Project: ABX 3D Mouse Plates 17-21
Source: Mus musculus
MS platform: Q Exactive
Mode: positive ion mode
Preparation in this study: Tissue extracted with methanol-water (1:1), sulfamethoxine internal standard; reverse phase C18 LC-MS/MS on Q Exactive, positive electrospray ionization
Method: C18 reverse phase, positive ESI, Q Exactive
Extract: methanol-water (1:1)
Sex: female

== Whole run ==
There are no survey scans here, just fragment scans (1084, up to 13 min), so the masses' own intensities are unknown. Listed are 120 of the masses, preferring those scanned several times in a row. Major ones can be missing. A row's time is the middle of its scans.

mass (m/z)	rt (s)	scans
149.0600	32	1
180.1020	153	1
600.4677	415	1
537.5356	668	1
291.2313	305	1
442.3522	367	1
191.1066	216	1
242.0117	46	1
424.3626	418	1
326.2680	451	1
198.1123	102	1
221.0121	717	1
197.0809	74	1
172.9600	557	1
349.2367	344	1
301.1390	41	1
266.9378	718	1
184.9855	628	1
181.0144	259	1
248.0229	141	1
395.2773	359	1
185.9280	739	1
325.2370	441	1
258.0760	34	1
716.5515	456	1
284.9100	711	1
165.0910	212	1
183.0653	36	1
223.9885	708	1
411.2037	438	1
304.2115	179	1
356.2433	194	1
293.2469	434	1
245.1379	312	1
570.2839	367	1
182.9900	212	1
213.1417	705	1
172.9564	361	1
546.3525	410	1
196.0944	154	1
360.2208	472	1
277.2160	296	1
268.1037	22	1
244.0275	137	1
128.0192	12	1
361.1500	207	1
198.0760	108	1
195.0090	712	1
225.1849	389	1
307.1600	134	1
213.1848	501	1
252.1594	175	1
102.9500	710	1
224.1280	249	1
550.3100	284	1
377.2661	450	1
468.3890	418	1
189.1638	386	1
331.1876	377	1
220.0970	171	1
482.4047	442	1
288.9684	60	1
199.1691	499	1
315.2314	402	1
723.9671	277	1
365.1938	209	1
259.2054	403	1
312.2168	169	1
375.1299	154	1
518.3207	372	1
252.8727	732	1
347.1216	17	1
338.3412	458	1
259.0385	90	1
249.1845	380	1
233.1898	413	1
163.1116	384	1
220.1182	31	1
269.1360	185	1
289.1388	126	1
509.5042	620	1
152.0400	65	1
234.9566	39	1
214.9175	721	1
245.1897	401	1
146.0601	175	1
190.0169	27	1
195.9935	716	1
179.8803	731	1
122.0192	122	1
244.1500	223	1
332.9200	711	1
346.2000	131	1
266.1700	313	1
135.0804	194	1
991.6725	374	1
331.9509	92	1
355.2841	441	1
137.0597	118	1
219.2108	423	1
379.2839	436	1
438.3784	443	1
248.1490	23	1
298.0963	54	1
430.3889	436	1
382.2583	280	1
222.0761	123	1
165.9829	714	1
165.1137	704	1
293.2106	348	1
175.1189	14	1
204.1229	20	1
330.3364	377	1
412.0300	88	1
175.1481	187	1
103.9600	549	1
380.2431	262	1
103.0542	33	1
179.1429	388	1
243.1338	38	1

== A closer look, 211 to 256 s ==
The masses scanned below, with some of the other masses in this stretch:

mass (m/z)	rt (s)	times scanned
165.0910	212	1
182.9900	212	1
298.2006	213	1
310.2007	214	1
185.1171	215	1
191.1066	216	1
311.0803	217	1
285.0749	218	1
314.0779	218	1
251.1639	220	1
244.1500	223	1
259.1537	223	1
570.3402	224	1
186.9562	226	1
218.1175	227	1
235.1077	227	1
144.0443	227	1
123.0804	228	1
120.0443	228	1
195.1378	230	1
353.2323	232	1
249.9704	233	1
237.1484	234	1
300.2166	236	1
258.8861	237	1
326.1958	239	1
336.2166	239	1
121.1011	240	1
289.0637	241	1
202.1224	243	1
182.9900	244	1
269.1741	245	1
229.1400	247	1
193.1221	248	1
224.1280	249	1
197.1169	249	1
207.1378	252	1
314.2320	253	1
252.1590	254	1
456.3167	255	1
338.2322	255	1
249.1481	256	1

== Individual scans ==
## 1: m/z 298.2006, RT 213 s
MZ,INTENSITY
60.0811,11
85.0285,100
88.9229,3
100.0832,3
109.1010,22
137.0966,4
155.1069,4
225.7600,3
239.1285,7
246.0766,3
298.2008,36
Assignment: acylcarnitine; CAR 9:2; C16H27NO4; [M+H]+.
Peak formulas, by exact mass: 298.2008: precursor; 239.1285: C13H19O4+ loss of C3H9N; 137.0966: C9H13O+; 109.1010: C8H13+; 85.0285: C4H5O2+; 60.0811: C3H10N+

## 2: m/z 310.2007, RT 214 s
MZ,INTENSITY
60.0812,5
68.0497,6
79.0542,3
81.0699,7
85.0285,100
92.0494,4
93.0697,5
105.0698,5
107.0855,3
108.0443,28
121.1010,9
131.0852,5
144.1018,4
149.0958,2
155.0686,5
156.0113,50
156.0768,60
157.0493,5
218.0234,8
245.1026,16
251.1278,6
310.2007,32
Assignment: acylcarnitine; CAR 10:3; C17H27NO4; [M+H]+.
Peak formulas, by exact mass: 310.2007: precursor; 251.1278: C14H19O4+ loss of C3H9N; 157.0493: C7H9O4+; 144.1018: C7H14NO2+; 131.0852: C10H11+; 121.1010: C9H13+; 108.0443: C6H6NO+; 105.0698: C8H9+; 93.0697: C7H9+; 92.0494: C6H6N+; 85.0285: C4H5O2+; 81.0699: C6H9+; 68.0497: C4H6N+; 60.0812: C3H10N+

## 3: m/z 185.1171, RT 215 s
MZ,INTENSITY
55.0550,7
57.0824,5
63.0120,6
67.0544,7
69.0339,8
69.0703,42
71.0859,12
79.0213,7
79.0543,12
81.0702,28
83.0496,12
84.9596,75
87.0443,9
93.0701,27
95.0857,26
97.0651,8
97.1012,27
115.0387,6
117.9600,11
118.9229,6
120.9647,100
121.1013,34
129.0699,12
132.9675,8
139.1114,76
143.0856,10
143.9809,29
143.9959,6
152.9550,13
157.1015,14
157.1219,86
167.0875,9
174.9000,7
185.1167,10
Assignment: Composition C10H17O3+; not identified further. Confidence 0.99.
Peak formulas, by exact mass: 185.1167: precursor; 157.1219: C9H17O2+ loss of CO; 139.1114: C9H15O+ loss of CH2O2; 121.1013: C9H13+ loss of CH2O2 + H2O; 115.0387: C5H7O3+ loss of C5H10; 97.1012: C7H13+ loss of C3H4O3; 97.0651: C6H9O+ loss of C4H8O2; 95.0857: C7H11+ loss of C3H6O3; 93.0701: C7H9+ loss of C3H8O3; 87.0443: C4H7O2+ loss of C6H10O; 83.0496: C5H7O+; 81.0702: C6H9+; 79.0543: C6H7+; 71.0859: C5H11+; 69.0703: C5H9+; 69.0339: C4H5O+; 67.0544: C5H7+; 55.0550: C4H7+

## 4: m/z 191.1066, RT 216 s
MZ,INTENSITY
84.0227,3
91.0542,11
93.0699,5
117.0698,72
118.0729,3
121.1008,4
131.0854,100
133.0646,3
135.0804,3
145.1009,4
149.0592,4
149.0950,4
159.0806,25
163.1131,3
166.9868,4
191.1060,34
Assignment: Composition C12H15O2+; not identified further. Confidence 1.00.
Peak formulas, by exact mass: 191.1060: precursor; 159.0806: C11H11O+ loss of CH4O; 145.1009: C11H13+ loss of CH2O2; 131.0854: C10H11+ loss of C2H4O2; 121.1008: C9H13+ loss of C3H2O2; 117.0698: C9H9+ loss of C3H6O2; 93.0699: C7H9+ loss of C5H6O2; 91.0542: C7H7+

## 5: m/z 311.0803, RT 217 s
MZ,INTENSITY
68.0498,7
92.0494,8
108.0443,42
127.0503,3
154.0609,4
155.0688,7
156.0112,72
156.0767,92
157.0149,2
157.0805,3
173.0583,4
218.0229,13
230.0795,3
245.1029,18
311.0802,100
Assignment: Level 2: Sulfadimethoxine | C12H14N4O4S | [M+H]+ | COc1cc(NS(=O)(=O)c2ccc(N)cc2)nc(OC)n1 The isomer Sulfadoxine (COc1ncnc(NS(=O)(=O)c2ccc(N)cc2)c1OC) fits about as well.
Peak formulas, by exact mass: 311.0802: precursor; 245.1029: C12H13N4O2+ loss of H2O2S; 218.0229: C6H8N3O4S+ loss of C6H7N; 156.0767: C6H10N3O2+; 156.0112: C6H6NO2S+; 154.0609: C6H8N3O2+; 127.0503: C5H7N2O2+; 108.0443: C6H6NO+; 92.0494: C6H6N+

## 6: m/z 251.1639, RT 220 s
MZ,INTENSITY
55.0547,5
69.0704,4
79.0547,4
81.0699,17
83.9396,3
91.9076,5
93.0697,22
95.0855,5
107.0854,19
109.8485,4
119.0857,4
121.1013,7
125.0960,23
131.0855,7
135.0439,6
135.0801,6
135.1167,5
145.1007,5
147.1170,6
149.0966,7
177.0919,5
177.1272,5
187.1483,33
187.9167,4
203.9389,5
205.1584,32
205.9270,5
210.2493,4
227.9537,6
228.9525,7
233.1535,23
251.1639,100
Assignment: Ion C15H23O3+, likely [M+H]+ of C15H22O3; structure open. Confidence 0.90.
Peak formulas, by exact mass: 251.1639: precursor; 233.1535: C15H21O2+ loss of H2O; 205.1584: C14H21O+ loss of CH2O2; 187.1483: C14H19+ loss of CH2O2 + H2O; 177.1272: C12H17O+ loss of C3H6O2; 177.0919: C11H13O2+ loss of C4H10O; 149.0966: C10H13O+; 147.1170: C11H15+; 145.1007: C11H13+; 135.1167: C10H15+; 135.0801: C9H11O+; 135.0439: C8H7O2+; 131.0855: C10H11+; 125.0960: C8H13O+; 121.1013: C9H13+; 119.0857: C9H11+; 107.0854: C8H11+; 95.0855: C7H11+; 93.0697: C7H9+; 81.0699: C6H9+; 79.0547: C6H7+; 69.0704: C5H9+; 55.0547: C4H7+

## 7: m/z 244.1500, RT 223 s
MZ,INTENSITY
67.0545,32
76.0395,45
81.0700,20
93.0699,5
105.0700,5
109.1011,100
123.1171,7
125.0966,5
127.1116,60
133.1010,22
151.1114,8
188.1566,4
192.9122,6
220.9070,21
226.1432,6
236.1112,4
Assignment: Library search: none. No formula scored well. Fragments with one fitting formula: 125.0966 C8H13O+, 123.1171 C9H15+, 67.0545 C5H7+.

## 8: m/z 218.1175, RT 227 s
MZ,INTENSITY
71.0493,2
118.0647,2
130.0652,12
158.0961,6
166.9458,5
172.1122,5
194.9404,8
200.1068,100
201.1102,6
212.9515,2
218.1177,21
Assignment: Ion C13H16NO2+, likely [M+H]+ of C13H15NO2; structure open. Confidence 0.97.
Peak formulas, by exact mass: 218.1177: precursor; 200.1068: C13H14NO+ loss of H2O; 172.1122: C12H14N+ loss of CH2O2; 158.0961: C11H12N+ loss of C2H4O2; 130.0652: C9H8N+ loss of C4H8O2
Candidates for C13H15NO2 [M+H]+, with the chance of each: 4-(1H-indol-3-yl)-3-methylbutanoic acid, CC(CC(=O)O)Cc1c[nH]c2ccccc12 (0.15); 1-hydroxy-1-(1H-indol-3-yl)-3-methylbutan-2-one, CC(C)C(=O)C(O)c1c[nH]c2ccccc12 (0.11); something else (0.74)

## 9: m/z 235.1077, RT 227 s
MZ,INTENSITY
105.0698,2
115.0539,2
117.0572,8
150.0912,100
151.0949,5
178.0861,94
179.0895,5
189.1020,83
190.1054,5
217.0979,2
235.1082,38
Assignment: Ion C12H15N2O3+, likely [M+H]+ of C12H14N2O3; structure open. Confidence 0.98. Likely class: Carboxylic acids and derivatives.
Peak formulas, by exact mass: 235.1082: precursor; 189.1020: C11H13N2O+ loss of CH2O2; 178.0861: C10H12NO2+ loss of C2H3NO; 150.0912: C9H12NO+ loss of C3H3NO2
Candidates for C12H14N2O3 [M+H]+, with the chance of each: C=CCCc1ccc(C(=O)NCC(=O)O)nc1 (in silico) (0.15); something else (0.85)

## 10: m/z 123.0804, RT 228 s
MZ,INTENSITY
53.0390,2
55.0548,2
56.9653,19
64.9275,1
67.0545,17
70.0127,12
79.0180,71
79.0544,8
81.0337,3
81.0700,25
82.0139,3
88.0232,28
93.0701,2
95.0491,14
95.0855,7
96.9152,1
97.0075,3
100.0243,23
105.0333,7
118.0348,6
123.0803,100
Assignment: Ion C8H11O+, likely [M+H]+ of C8H10O; structure open. Confidence 0.96.
Peak formulas, by exact mass: 123.0803: precursor; 95.0855: C7H11+ loss of CO; 95.0491: C6H7O+ loss of C2H4; 81.0700: C6H9+ loss of C2H2O; 79.0544: C6H7+ loss of C2H4O; 79.0180: C5H3O+ loss of C3H8; 67.0545: C5H7+ loss of C3H4O

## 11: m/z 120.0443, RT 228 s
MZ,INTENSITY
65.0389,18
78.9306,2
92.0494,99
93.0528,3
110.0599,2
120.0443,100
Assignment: Composition C7H6NO+; not identified further. Confidence 1.00.
Peak formulas, by exact mass: 120.0443: precursor; 92.0494: C6H6N+ loss of CO; 65.0389: C5H5+ loss of C2HNO

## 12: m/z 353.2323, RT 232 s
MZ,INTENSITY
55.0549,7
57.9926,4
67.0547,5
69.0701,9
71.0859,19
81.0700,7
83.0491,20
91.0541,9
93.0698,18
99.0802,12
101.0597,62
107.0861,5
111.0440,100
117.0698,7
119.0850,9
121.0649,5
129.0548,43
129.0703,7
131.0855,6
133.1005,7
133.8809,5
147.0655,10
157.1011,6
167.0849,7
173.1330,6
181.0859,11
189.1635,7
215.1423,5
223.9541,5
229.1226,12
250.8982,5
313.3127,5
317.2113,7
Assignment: Composition C20H33O5+; not identified further. Confidence 1.00.
Peak formulas, by exact mass: 317.2113: C20H29O3+ loss of 2 H2O; 189.1635: C14H21+; 181.0859: C10H13O3+; 173.1330: C13H17+; 167.0849: C13H11+; 157.1011: C12H13+; 147.0655: C6H11O4+; 133.1005: C10H13+; 131.0855: C10H11+; 129.0703: C10H9+; 129.0548: C6H9O3+; 121.0649: C8H9O+; 119.0850: C9H11+; 117.0698: C9H9+; 111.0440: C6H7O2+; 107.0861: C8H11+; 101.0597: C5H9O2+; 99.0802: C6H11O+; 93.0698: C7H9+; 91.0541: C7H7+; 83.0491: C5H7O+; 81.0700: C6H9+; 71.0859: C5H11+; 69.0701: C5H9+; 67.0547: C5H7+; 55.0549: C4H7+

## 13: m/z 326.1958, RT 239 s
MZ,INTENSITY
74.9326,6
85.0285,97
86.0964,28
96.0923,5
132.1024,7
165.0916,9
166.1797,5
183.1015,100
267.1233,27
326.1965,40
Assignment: Ion C17H28NO5+, likely [M+H]+ of C17H27NO5; structure open. Confidence 0.84.
Peak formulas, by exact mass: 326.1965: precursor; 267.1233: C14H19O5+ loss of C3H9N; 183.1015: C10H15O3+; 165.0916: C10H13O2+; 132.1024: C6H14NO2+; 86.0964: C5H12N+; 85.0285: C4H5O2+

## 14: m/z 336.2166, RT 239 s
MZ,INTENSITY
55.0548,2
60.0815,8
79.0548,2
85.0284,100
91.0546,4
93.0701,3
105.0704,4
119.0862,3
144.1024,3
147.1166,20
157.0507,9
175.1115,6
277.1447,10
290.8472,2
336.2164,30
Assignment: Composition C19H30NO4+; not identified further. Confidence 1.00.
Peak formulas, by exact mass: 336.2164: precursor; 175.1115: C12H15O+; 147.1166: C11H15+; 105.0704: C8H9+; 91.0546: C7H7+; 85.0284: C4H5O2+; 60.0815: C3H10N+

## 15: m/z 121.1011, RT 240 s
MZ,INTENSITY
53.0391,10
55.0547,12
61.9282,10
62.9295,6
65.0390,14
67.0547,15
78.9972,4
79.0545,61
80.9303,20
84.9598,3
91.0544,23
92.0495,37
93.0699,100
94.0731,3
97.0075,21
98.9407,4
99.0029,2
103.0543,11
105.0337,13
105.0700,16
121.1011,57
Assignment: Composition C9H13+; not identified further. Confidence 1.00.
Peak formulas, by exact mass: 121.1011: precursor; 105.0700: C8H9+ loss of CH4; 93.0699: C7H9+ loss of C2H4; 91.0544: C7H7+ loss of C2H6; 79.0545: C6H7+ loss of C3H6; 67.0547: C5H7+ loss of C4H6; 65.0390: C5H5+ loss of C4H8; 55.0547: C4H7+ loss of C5H6; 53.0391: C4H5+ loss of C5H8

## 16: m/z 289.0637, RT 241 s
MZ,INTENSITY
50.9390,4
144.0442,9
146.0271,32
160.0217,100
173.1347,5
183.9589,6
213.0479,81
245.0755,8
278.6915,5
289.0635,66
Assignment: Best ion formula, uncertain: C14H13N2O3S+. Confidence 0.52.
Peak formulas, by exact mass: 289.0635: precursor; 213.0479: C12H9N2S+ loss of C2H4O3; 160.0217: C9H6NS+; 146.0271: C5H8NO2S+; 144.0442: C9H6NO+

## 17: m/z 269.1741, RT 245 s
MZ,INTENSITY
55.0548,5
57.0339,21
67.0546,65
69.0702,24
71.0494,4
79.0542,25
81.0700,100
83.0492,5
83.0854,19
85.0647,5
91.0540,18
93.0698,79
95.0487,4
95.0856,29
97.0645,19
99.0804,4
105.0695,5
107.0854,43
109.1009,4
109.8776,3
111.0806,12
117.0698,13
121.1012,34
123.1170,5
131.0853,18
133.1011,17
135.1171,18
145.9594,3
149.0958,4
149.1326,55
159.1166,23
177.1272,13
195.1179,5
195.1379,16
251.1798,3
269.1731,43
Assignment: Composition C15H25O4+; not identified further. Confidence 1.00.
Peak formulas, by exact mass: 269.1731: precursor; 195.1379: C12H19O2+ loss of C3H6O2; 177.1272: C12H17O+ loss of C3H8O3; 159.1166: C12H15+; 149.1326: C11H17+; 135.1171: C10H15+; 133.1011: C10H13+; 131.0853: C10H11+; 123.1170: C9H15+; 121.1012: C9H13+; 117.0698: C9H9+; 111.0806: C7H11O+; 109.1009: C8H13+; 107.0854: C8H11+; 105.0695: C8H9+; 97.0645: C6H9O+; 95.0856: C7H11+; 93.0698: C7H9+; 91.0540: C7H7+; 85.0647: C5H9O+; 83.0854: C6H11+; 83.0492: C5H7O+; 81.0700: C6H9+; 79.0542: C6H7+; 71.0494: C4H7O+; 69.0702: C5H9+; 67.0546: C5H7+; 57.0339: C3H5O+; 55.0548: C4H7+

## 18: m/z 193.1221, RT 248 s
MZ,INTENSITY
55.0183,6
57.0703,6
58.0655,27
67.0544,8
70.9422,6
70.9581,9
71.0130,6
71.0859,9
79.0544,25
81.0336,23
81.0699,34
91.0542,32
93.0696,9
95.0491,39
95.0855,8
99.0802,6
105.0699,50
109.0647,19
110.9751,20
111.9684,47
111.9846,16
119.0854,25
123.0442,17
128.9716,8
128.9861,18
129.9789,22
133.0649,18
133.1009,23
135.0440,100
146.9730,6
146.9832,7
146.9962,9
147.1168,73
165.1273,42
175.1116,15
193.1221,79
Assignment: Composition C12H17O2+; not identified further. Confidence 0.96.
Peak formulas, by exact mass: 193.1221: precursor; 175.1116: C12H15O+ loss of H2O; 165.1273: C11H17O+ loss of CO; 147.1168: C11H15+ loss of CH2O2; 135.0440: C8H7O2+ loss of C4H10; 133.1009: C10H13+ loss of C2H4O2; 133.0649: C9H9O+ loss of C3H8O; 123.0442: C7H7O2+ loss of C5H10; 119.0854: C9H11+ loss of C3H6O2; 109.0647: C7H9O+ loss of C5H8O; 105.0699: C8H9+ loss of C4H8O2; 99.0802: C6H11O+ loss of C6H6O; 95.0855: C7H11+ loss of C5H6O2; 95.0491: C6H7O+ loss of C6H10O; 93.0696: C7H9+; 91.0542: C7H7+; 81.0699: C6H9+; 81.0336: C5H5O+; 79.0544: C6H7+; 71.0859: C5H11+; 71.0130: C3H3O2+; 67.0544: C5H7+; 57.0703: C4H9+; 55.0183: C3H3O+

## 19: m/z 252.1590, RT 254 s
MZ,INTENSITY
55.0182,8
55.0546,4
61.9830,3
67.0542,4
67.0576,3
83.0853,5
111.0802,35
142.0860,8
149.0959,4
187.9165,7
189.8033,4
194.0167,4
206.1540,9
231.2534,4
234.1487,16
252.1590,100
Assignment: Ion C14H22NO3+, likely [M+H]+ of C14H21NO3; structure open. Confidence 0.79.
Peak formulas, by exact mass: 252.1590: precursor; 234.1487: C14H20NO2+ loss of H2O; 206.1540: C13H20NO+ loss of CH2O2; 149.0959: C10H13O+; 142.0860: C7H12NO2+; 111.0802: C7H11O+; 83.0853: C6H11+; 67.0542: C5H7+; 55.0546: C4H7+; 55.0182: C3H3O+

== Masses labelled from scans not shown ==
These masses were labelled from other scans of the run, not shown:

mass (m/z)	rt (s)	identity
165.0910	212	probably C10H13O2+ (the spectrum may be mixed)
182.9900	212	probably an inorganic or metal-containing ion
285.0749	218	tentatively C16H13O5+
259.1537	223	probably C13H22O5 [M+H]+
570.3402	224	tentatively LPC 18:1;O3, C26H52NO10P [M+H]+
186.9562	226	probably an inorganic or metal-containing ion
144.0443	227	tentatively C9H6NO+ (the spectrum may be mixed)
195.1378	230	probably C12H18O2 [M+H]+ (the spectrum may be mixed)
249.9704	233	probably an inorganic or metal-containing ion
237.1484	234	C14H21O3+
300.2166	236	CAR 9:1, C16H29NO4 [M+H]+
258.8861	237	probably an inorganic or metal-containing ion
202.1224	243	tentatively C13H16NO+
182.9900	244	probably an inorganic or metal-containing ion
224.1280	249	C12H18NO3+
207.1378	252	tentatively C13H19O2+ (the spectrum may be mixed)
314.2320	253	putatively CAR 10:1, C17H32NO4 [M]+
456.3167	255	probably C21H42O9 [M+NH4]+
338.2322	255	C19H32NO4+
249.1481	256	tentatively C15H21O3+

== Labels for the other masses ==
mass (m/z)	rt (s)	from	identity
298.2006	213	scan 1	CAR 9:2, C16H27NO4 [M+H]+
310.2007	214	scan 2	CAR 10:3, C17H27NO4 [M+H]+
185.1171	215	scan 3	C10H17O3+
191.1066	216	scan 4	C12H15O2+
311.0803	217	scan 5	putatively Sulfadimethoxine or an isomer, C12H14N4O4S [M+H]+, often an added standard
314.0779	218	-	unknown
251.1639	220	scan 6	probably C15H22O3 [M+H]+
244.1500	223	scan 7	unknown
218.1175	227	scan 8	probably C13H15NO2 [M+H]+
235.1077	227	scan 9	probably C12H14N2O3 [M+H]+
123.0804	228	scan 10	probably C8H10O [M+H]+
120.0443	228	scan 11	C7H6NO+
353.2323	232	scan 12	C20H33O5+
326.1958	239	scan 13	probably C17H27NO5 [M+H]+
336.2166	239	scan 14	C19H30NO4+
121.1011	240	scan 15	C9H13+
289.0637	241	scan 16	tentatively C14H13N2O3S+
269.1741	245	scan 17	C15H25O4+
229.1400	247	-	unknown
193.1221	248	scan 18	C12H17O2+
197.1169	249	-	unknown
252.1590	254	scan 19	probably C14H21NO3 [M+H]+